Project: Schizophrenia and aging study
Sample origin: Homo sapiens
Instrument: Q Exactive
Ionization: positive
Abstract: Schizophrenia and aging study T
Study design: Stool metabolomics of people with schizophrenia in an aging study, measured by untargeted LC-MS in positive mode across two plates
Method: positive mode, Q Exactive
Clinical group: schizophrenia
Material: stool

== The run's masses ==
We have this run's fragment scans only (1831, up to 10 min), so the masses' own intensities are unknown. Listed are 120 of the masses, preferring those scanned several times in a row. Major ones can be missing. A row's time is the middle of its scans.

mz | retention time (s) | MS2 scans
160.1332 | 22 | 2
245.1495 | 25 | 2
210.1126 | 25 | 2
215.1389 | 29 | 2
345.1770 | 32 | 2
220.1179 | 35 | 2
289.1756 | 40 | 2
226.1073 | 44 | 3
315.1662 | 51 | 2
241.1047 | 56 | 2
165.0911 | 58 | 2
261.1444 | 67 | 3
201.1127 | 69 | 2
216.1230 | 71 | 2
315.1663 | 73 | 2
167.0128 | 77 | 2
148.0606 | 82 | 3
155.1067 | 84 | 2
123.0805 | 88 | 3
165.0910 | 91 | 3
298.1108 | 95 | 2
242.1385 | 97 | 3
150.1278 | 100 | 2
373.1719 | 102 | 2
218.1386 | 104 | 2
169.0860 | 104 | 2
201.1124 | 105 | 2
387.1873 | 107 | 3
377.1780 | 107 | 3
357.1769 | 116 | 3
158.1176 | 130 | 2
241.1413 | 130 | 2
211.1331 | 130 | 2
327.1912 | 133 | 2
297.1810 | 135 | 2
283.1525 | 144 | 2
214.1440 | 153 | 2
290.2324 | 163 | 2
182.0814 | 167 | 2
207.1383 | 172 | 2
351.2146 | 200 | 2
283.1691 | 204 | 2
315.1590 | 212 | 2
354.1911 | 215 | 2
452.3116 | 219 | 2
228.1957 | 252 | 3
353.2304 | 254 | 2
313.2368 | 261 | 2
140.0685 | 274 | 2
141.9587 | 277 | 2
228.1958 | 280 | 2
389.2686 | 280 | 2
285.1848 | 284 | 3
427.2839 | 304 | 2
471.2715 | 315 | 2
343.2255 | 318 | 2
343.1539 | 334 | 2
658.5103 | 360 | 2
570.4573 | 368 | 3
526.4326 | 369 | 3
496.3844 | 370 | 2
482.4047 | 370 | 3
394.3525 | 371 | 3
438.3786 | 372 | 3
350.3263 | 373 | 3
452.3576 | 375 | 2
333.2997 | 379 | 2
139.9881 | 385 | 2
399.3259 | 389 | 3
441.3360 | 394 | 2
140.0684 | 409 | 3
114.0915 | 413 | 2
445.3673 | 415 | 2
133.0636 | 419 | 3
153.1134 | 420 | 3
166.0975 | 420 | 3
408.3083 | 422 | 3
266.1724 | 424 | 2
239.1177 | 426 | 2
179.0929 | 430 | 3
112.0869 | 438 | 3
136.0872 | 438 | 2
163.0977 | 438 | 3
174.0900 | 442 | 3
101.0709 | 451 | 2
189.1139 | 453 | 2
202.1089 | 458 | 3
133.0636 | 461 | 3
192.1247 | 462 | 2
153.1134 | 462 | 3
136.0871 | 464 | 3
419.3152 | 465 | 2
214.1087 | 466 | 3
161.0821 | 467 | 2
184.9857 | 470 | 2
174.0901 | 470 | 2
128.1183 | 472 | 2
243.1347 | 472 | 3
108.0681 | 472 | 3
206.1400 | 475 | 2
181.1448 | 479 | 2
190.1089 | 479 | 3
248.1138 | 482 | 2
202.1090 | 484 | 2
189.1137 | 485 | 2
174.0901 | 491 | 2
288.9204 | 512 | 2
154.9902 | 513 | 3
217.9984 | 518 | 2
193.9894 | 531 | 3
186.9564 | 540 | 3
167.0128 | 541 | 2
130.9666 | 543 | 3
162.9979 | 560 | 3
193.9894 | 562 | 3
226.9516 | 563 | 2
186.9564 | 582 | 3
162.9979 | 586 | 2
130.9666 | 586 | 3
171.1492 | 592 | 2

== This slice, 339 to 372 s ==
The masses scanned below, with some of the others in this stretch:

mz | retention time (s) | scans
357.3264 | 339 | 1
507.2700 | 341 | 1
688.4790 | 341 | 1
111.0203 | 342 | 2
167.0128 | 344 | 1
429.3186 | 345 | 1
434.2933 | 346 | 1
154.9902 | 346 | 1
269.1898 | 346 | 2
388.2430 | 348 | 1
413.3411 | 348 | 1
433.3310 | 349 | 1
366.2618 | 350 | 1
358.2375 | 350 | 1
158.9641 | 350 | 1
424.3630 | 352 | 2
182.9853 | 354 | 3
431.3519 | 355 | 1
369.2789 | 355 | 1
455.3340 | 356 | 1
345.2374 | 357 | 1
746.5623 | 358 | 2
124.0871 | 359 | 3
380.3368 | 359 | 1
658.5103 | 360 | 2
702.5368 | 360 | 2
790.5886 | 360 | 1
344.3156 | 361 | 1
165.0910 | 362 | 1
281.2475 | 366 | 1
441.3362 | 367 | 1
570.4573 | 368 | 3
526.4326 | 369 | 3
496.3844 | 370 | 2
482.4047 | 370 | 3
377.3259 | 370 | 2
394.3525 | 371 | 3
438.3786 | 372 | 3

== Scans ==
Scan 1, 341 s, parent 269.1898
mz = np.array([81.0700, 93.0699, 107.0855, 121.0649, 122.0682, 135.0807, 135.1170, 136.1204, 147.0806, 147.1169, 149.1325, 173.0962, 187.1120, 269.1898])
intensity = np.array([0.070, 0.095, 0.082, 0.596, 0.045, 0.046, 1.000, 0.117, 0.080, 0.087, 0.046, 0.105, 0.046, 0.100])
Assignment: Ion formula C19H25O+; adduct and structure open.
Peak assignments: 81.0700 = C6H9+ (C13H16O lost) | 93.0699 = C7H9+ (C12H16O lost) | 107.0855 = C8H11+ (C11H14O lost) | 121.0649 = C8H9O+ (C11H16 lost) | 135.0807 = C9H11O+ (C10H14 lost) | 135.1170 = C10H15+ (C9H10O lost) | 147.0806 = C10H11O+ (C9H14 lost) | 147.1169 = C11H15+ (C8H10O lost) | 149.1325 = C11H17+ (C8H8O lost) | 173.0962 = C12H13O+ (C7H12 lost) | 187.1120 = C13H15O+ (C6H10 lost) | 269.1898 = precursor

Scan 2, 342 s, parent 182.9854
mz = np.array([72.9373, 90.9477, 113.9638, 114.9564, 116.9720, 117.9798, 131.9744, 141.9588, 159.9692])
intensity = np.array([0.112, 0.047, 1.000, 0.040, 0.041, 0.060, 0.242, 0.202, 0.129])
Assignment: Likely inorganic or metal-containing ion.

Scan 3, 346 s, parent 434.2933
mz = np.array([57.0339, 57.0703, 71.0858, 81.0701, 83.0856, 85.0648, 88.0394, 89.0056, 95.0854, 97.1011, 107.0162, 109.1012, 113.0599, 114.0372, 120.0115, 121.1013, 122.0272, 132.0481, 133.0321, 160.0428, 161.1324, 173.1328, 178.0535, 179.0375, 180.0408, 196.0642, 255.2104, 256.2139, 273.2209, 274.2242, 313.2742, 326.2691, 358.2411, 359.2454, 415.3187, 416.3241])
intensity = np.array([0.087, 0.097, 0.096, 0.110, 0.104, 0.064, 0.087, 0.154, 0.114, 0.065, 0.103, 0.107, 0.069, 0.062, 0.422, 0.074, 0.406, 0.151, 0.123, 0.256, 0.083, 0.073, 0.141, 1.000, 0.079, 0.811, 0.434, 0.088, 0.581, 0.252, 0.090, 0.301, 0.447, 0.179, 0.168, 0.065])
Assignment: [M+H]+ of C22H43NO5S; a weak lead is CCCCCCCCCCCCCCCC(=O)NC(CSCC(O)CO)C(=O)O or something close to it.
Peak assignments: 57.0339 = C3H5O+ | 57.0703 = C4H9+ | 71.0858 = C5H11+ | 81.0701 = C6H9+ | 83.0856 = C6H11+ | 85.0648 = C5H9O+ | 88.0394 = C3H6NO2+ | 89.0056 = C3H5OS+ | 95.0854 = C7H11+ | 97.1011 = C7H13+ | 107.0162 = C3H7O2S+ | 109.1012 = C8H13+ | 113.0599 = C6H9O2+ | 114.0372 = C5H8NS+ | 120.0115 = C3H6NO2S+ | 121.1013 = C9H13+ | 122.0272 = C3H8NO2S+ | 132.0481 = C5H10NOS+ | 133.0321 = C5H9O2S+ | 160.0428 = C6H10NO2S+ | 161.1324 = C12H17+ | 173.1328 = C13H17+ | 178.0535 = C6H12NO3S+ | 179.0375 = C6H11O4S+ | 196.0642 = C6H14NO4S+ | 255.2104 = C19H27+ | 273.2209 = C19H29O+ | 313.2742 = C19H37O3+ (C3H7NO2S lost) | 326.2691 = C19H36NO3+ (C3H8O2S lost) | 358.2411 = C19H36NO3S+ (C3H8O2 lost)

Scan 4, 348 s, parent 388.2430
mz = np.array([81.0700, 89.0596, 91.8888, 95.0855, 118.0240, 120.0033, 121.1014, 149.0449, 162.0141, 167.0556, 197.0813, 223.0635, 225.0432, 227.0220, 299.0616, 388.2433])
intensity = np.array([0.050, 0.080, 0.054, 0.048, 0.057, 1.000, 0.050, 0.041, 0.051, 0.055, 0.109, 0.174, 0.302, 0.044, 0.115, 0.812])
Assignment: Likely siloxane background ion.

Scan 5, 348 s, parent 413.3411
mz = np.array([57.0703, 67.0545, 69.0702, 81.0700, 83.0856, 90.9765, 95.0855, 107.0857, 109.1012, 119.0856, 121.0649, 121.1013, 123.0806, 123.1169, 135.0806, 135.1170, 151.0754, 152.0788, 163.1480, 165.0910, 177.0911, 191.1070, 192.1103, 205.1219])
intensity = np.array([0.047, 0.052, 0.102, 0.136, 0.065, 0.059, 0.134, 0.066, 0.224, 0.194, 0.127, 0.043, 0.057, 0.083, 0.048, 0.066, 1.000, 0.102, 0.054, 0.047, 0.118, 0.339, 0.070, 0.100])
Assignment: [M+H]+ of C28H44O2; a weak lead is CC(C)=CCCC(C)CCCC(C)=CCCC1(C)CCc2cc(O)c(C)c(C)c2O1 or something close to it.
Peak assignments: 57.0703 = C4H9+ | 67.0545 = C5H7+ | 69.0702 = C5H9+ | 81.0700 = C6H9+ | 83.0856 = C6H11+ | 95.0855 = C7H11+ | 107.0857 = C8H11+ | 109.1012 = C8H13+ | 119.0856 = C9H11+ | 121.0649 = C8H9O+ | 121.1013 = C9H13+ | 123.0806 = C8H11O+ | 123.1169 = C9H15+ | 135.0806 = C9H11O+ | 135.1170 = C10H15+ | 151.0754 = C9H11O2+ | 163.1480 = C12H19+ | 165.0910 = C10H13O2+ | 177.0911 = C11H13O2+ | 191.1070 = C12H15O2+ | 205.1219 = C13H17O2+
Ranked candidates for C28H44O2 [M+H]+: CC(C)=CCCC(C)CCCC(C)=CCCC1(C)CCc2cc(O)c(C)c(C)c2O1 (0.31) | CC(=CCCC1(C)CCc2c(C)c(O)cc(C)c2O1)CCC=C(C)CCCC(C)C (0.18) | C=CC(C(C)CCC=C(C)CCCC(C)C)C1(C)CCc2c(C)c(O)cc(C)c2O1 (0.04) | something else (0.47)

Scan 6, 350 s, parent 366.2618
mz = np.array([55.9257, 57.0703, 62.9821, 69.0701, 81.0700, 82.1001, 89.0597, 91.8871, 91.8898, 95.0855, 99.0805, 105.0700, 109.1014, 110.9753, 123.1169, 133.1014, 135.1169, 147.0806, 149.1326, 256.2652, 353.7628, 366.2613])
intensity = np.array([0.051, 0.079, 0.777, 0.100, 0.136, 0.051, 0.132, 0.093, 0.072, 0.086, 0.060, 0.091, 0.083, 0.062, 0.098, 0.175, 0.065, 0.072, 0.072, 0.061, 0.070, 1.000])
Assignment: Small ions: 149.1326 C11H17+, 135.1169 C10H15+, 133.1014 C10H13+, 123.1169 C9H15+, 109.1014 C8H13+, 105.0700 C8H9+, 99.0805 C6H11O+, 95.0855 C7H11+, 89.0597 C4H9O2+, 81.0700 C6H9+, 69.0701 C5H9+, 57.0703 C4H9+. Possible markers: 89.0597 (polyethylene glycol unit). No formula scored well. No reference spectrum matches.

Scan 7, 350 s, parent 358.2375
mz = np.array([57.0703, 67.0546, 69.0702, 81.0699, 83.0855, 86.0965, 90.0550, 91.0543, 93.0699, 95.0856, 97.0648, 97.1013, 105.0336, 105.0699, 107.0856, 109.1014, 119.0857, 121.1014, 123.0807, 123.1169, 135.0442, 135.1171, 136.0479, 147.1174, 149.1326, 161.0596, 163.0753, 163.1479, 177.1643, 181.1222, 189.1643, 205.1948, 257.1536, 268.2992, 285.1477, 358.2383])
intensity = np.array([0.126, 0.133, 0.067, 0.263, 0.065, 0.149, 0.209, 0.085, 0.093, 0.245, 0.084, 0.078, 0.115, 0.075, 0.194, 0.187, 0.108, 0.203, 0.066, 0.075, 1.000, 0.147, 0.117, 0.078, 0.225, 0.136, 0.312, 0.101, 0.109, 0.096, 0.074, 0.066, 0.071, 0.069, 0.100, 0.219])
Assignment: Best ion formula, uncertain: C22H32NO3+. Possibly formed in the source.
Peak assignments: 57.0703 = C4H9+ | 67.0546 = C5H7+ | 69.0702 = C5H9+ | 81.0699 = C6H9+ | 83.0855 = C6H11+ | 86.0965 = C5H12N+ | 90.0550 = C3H8NO2+ | 91.0543 = C7H7+ | 93.0699 = C7H9+ | 95.0856 = C7H11+ | 97.0648 = C6H9O+ | 97.1013 = C7H13+ | 105.0336 = C7H5O+ | 105.0699 = C8H9+ | 107.0856 = C8H11+ | 109.1014 = C8H13+ | 119.0857 = C9H11+ | 121.1014 = C9H13+ | 123.0807 = C8H11O+ | 123.1169 = C9H15+ | 135.0442 = C8H7O2+ | 135.1171 = C10H15+ | 147.1174 = C11H15+ | 149.1326 = C11H17+ | 161.0596 = C10H9O2+ (C12H23NO lost) | 163.0753 = C10H11O2+ (C12H21NO lost) | 163.1479 = C12H19+ (C10H13NO3 lost) | 177.1643 = C13H21+ (C9H11NO3 lost) | 181.1222 = C11H17O2+ (C11H15NO lost) | 189.1643 = C14H21+ (C8H11NO3 lost) | 205.1948 = C15H25+ (C7H7NO3 lost) | 257.1536 = C17H21O2+ (C5H11NO lost) | 285.1477 = C18H21O3+ (C4H11N lost) | 358.2383 = precursor

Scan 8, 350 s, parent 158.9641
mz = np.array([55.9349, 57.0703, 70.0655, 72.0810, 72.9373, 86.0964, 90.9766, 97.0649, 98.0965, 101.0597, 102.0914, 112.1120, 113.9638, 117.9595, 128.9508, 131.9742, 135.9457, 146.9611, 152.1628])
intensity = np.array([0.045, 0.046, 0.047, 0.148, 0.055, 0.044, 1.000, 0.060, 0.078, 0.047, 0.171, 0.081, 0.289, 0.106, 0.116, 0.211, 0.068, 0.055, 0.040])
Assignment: Likely salt cluster ion. A better scan would help confirm this.

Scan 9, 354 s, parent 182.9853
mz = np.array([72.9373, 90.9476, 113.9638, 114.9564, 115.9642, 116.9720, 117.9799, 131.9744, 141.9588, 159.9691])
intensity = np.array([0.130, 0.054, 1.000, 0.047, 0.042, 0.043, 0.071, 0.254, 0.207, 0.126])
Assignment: Likely inorganic or metal-containing ion.

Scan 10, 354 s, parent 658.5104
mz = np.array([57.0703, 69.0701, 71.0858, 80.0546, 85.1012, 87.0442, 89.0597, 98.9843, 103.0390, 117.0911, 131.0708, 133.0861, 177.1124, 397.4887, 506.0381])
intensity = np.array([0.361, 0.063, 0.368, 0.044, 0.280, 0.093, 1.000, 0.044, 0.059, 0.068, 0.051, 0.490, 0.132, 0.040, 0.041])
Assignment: [M+NH4]+ of C33H68O11; a weak lead is C13-Alcohol-10-ethoxylate, CCCCCCCCCCCCCOCCOCCOCCOCCOCCOCCOCCOCCOCCOCCO or something close to it.
Peak assignments: 57.0703 = C4H9+ | 69.0701 = C5H9+ | 71.0858 = C5H11+ | 85.1012 = C6H13+ | 87.0442 = C4H7O2+ | 89.0597 = C4H9O2+ | 103.0390 = C4H7O3+ | 117.0911 = C6H13O2+ | 131.0708 = C6H11O3+ | 133.0861 = C6H13O3+ | 177.1124 = C8H17O4+
Ranked candidates for C33H68O11 [M+NH4]+: C13-Alcohol-10-ethoxylate, CCCCCCCCCCCCCOCCOCCOCCOCCOCCOCCOCCOCCOCCOCCO (0.38) | CC(C)CCCCCCCCCCOCCOCCOCCOCCOCCOCCOCCOCCOCCOCCO (0.04) | something else (0.58)

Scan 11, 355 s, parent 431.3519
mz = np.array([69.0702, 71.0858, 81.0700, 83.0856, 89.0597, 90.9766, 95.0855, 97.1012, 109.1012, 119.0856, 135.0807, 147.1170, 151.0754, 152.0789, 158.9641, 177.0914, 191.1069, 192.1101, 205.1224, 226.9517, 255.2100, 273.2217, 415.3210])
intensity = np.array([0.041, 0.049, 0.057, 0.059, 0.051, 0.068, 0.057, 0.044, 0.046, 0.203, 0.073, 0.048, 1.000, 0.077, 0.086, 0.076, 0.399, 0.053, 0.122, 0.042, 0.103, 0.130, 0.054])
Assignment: Likely formula C28H46O3 ([M+H]+, ion C28H47O3+).
Peak assignments: 69.0702 = C5H9+ | 71.0858 = C5H11+ | 81.0700 = C6H9+ | 83.0856 = C6H11+ | 95.0855 = C7H11+ | 97.1012 = C7H13+ | 109.1012 = C8H13+ | 119.0856 = C9H11+ | 135.0807 = C9H11O+ | 147.1170 = C11H15+ | 151.0754 = C9H11O2+ | 177.0914 = C11H13O2+ | 191.1069 = C12H15O2+ | 205.1224 = C13H17O2+ | 255.2100 = C19H27+ (C9H20O3 lost) | 273.2217 = C19H29O+ (C9H18O2 lost) | 415.3210 = C27H43O3+ (CH4 lost)

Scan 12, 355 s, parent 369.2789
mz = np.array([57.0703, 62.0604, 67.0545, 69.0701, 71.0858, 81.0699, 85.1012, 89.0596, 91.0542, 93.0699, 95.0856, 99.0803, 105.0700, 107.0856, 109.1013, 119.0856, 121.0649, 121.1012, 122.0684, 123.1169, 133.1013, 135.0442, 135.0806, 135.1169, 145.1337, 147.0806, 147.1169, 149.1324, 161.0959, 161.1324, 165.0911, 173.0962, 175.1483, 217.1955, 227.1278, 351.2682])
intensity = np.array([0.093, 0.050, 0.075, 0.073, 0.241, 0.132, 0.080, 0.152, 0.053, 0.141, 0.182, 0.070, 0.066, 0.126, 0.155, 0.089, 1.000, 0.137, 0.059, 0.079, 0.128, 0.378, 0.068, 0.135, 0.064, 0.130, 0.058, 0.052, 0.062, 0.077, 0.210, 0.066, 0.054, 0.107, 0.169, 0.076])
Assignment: Best ion formula, uncertain: C25H37O2+.
Peak assignments: 57.0703 = C4H9+ | 67.0545 = C5H7+ | 69.0701 = C5H9+ | 71.0858 = C5H11+ | 81.0699 = C6H9+ | 85.1012 = C6H13+ | 91.0542 = C7H7+ | 93.0699 = C7H9+ | 95.0856 = C7H11+ | 99.0803 = C6H11O+ | 105.0700 = C8H9+ | 107.0856 = C8H11+ | 109.1013 = C8H13+ | 119.0856 = C9H11+ | 121.0649 = C8H9O+ | 121.1012 = C9H13+ | 123.1169 = C9H15+ | 133.1013 = C10H13+ | 135.0442 = C8H7O2+ | 135.0806 = C9H11O+ | 135.1169 = C10H15+ | 147.0806 = C10H11O+ | 147.1169 = C11H15+ | 149.1324 = C11H17+ | 161.0959 = C11H13O+ | 161.1324 = C12H17+ | 165.0911 = C10H13O2+ | 173.0962 = C12H13O+ (C13H24O lost) | 175.1483 = C13H19+ (C12H18O2 lost) | 217.1955 = C16H25+ (C9H12O2 lost) | 351.2682 = C25H35O+ (H2O lost)
Ranked candidates for C25H36O2 [M+H]+: Variecolin, C=C(C)C1CCC2(C)CCC3(C)CC4C(C)CC(=O)C4C(C=O)=CCC3C12 (0.10) | CCCCCCC1CC2C(CCC3(C)C(=O)CCC23)C2(C)C=CC(=O)C=C12 (0.07) | something else (0.83)

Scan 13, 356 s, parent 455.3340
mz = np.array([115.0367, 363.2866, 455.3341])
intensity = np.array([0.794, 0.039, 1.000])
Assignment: Likely formula C24H48O6 ([M+Na]+, ion C24H48NaO6+).
Peak assignments: 115.0367 = C3H8NaO3+ | 363.2866 = C21H40NaO3+ (C3H8O3 lost) | 455.3341 = precursor

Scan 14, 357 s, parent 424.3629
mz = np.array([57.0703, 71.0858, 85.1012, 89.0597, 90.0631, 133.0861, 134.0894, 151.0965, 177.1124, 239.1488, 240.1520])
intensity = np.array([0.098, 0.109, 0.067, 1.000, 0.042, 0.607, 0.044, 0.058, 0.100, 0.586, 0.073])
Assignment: [M+NH4]+ of C22H46O6; probably Laureth-5, CCCCCCCCCCCCOCCOCCOCCOCCOCCO or a near isomer.
Peak assignments: 57.0703 = C4H9+ | 71.0858 = C5H11+ | 85.1012 = C6H13+ | 151.0965 = C6H15O4+ | 239.1488 = C10H23O6+ (C12H27N lost)
Ranked candidates for C22H46O6 [M+NH4]+: Laureth-5, CCCCCCCCCCCCOCCOCCOCCOCCOCCO (0.49) | CCCCCCCCCCC(C)OCCOCCOCCOCCOCCO (0.17) | CCCCCCCCCC(CC)OCCOCCOCCOCCOCCO (0.09) | CCCCCCCC(CCCC)OCCOCCOCCOCCOCCO (0.04) | something else (0.21)

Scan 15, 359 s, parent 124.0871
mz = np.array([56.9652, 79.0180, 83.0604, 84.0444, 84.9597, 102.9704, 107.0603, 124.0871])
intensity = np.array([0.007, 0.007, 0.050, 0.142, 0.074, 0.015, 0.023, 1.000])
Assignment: Best ion formula, uncertain: C6H10N3+.

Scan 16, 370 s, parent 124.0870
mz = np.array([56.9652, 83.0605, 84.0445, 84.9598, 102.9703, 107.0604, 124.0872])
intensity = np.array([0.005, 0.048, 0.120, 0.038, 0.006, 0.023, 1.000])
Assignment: Best ion formula, uncertain: C6H10N3+.

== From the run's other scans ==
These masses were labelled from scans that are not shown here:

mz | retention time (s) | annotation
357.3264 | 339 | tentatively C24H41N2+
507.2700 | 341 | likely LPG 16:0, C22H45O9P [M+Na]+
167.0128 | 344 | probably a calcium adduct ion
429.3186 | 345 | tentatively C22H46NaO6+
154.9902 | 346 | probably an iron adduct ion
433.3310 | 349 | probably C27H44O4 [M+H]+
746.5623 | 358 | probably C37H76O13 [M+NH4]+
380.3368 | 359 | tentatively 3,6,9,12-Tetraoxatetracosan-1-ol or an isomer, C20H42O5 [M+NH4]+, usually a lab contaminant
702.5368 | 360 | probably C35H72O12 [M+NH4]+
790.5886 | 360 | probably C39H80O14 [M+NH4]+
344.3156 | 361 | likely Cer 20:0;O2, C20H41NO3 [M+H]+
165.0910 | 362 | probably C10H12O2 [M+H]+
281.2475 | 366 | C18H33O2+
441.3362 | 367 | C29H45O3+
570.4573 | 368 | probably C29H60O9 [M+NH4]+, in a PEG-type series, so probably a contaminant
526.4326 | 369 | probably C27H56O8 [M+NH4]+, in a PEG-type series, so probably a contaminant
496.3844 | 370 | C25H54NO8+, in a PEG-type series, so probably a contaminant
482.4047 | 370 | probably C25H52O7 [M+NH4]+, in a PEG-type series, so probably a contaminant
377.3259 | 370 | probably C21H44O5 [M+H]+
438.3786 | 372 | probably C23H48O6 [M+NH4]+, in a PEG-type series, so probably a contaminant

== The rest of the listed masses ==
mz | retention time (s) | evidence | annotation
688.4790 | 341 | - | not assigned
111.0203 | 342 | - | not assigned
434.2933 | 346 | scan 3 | tentatively CCCCCCCCCCCCCCCC(=O)NC(CSCC(O)CO)C(=O)O or an isomer, C22H43NO5S [M+H]+
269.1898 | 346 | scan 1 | C19H25O+
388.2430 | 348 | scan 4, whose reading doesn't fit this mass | not assigned
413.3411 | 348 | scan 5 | tentatively CC(C)=CCCC(C)CCCC(C)=CCCC1(C)CCc2cc(O)c(C)c(C)c2O1 or an isomer, C28H44O2 [M+H]+
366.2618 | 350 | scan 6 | not assigned
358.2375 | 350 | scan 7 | tentatively C22H32NO3+
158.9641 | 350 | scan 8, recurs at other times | probably a salt cluster ion (perhaps background, or a peak's tail)
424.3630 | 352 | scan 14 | likely Laureth-5 or an isomer, C22H46O6 [M+NH4]+, usually a lab contaminant
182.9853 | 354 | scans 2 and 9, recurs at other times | probably an inorganic or metal-containing ion (perhaps background, or a peak's tail)
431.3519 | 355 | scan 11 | probably C28H46O3 [M+H]+
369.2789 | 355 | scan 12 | tentatively C25H37O2+
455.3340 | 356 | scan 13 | probably C24H48O6 [M+Na]+
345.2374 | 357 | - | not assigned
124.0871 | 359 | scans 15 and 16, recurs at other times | tentatively C6H10N3+ (perhaps background, or a peak's tail)
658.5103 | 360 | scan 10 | tentatively C13-Alcohol-10-ethoxylate or an isomer, C33H68O11 [M+NH4]+, usually a lab contaminant
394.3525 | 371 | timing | probably [M+NH4]+ of the molecule that gives 377.3259 (C21H44O5)

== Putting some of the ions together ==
- At 370 s, 2 masses probably come from one molecule, C21H44O5: 377.3259 [M+H]+ and 394.3525 [M+NH4]+.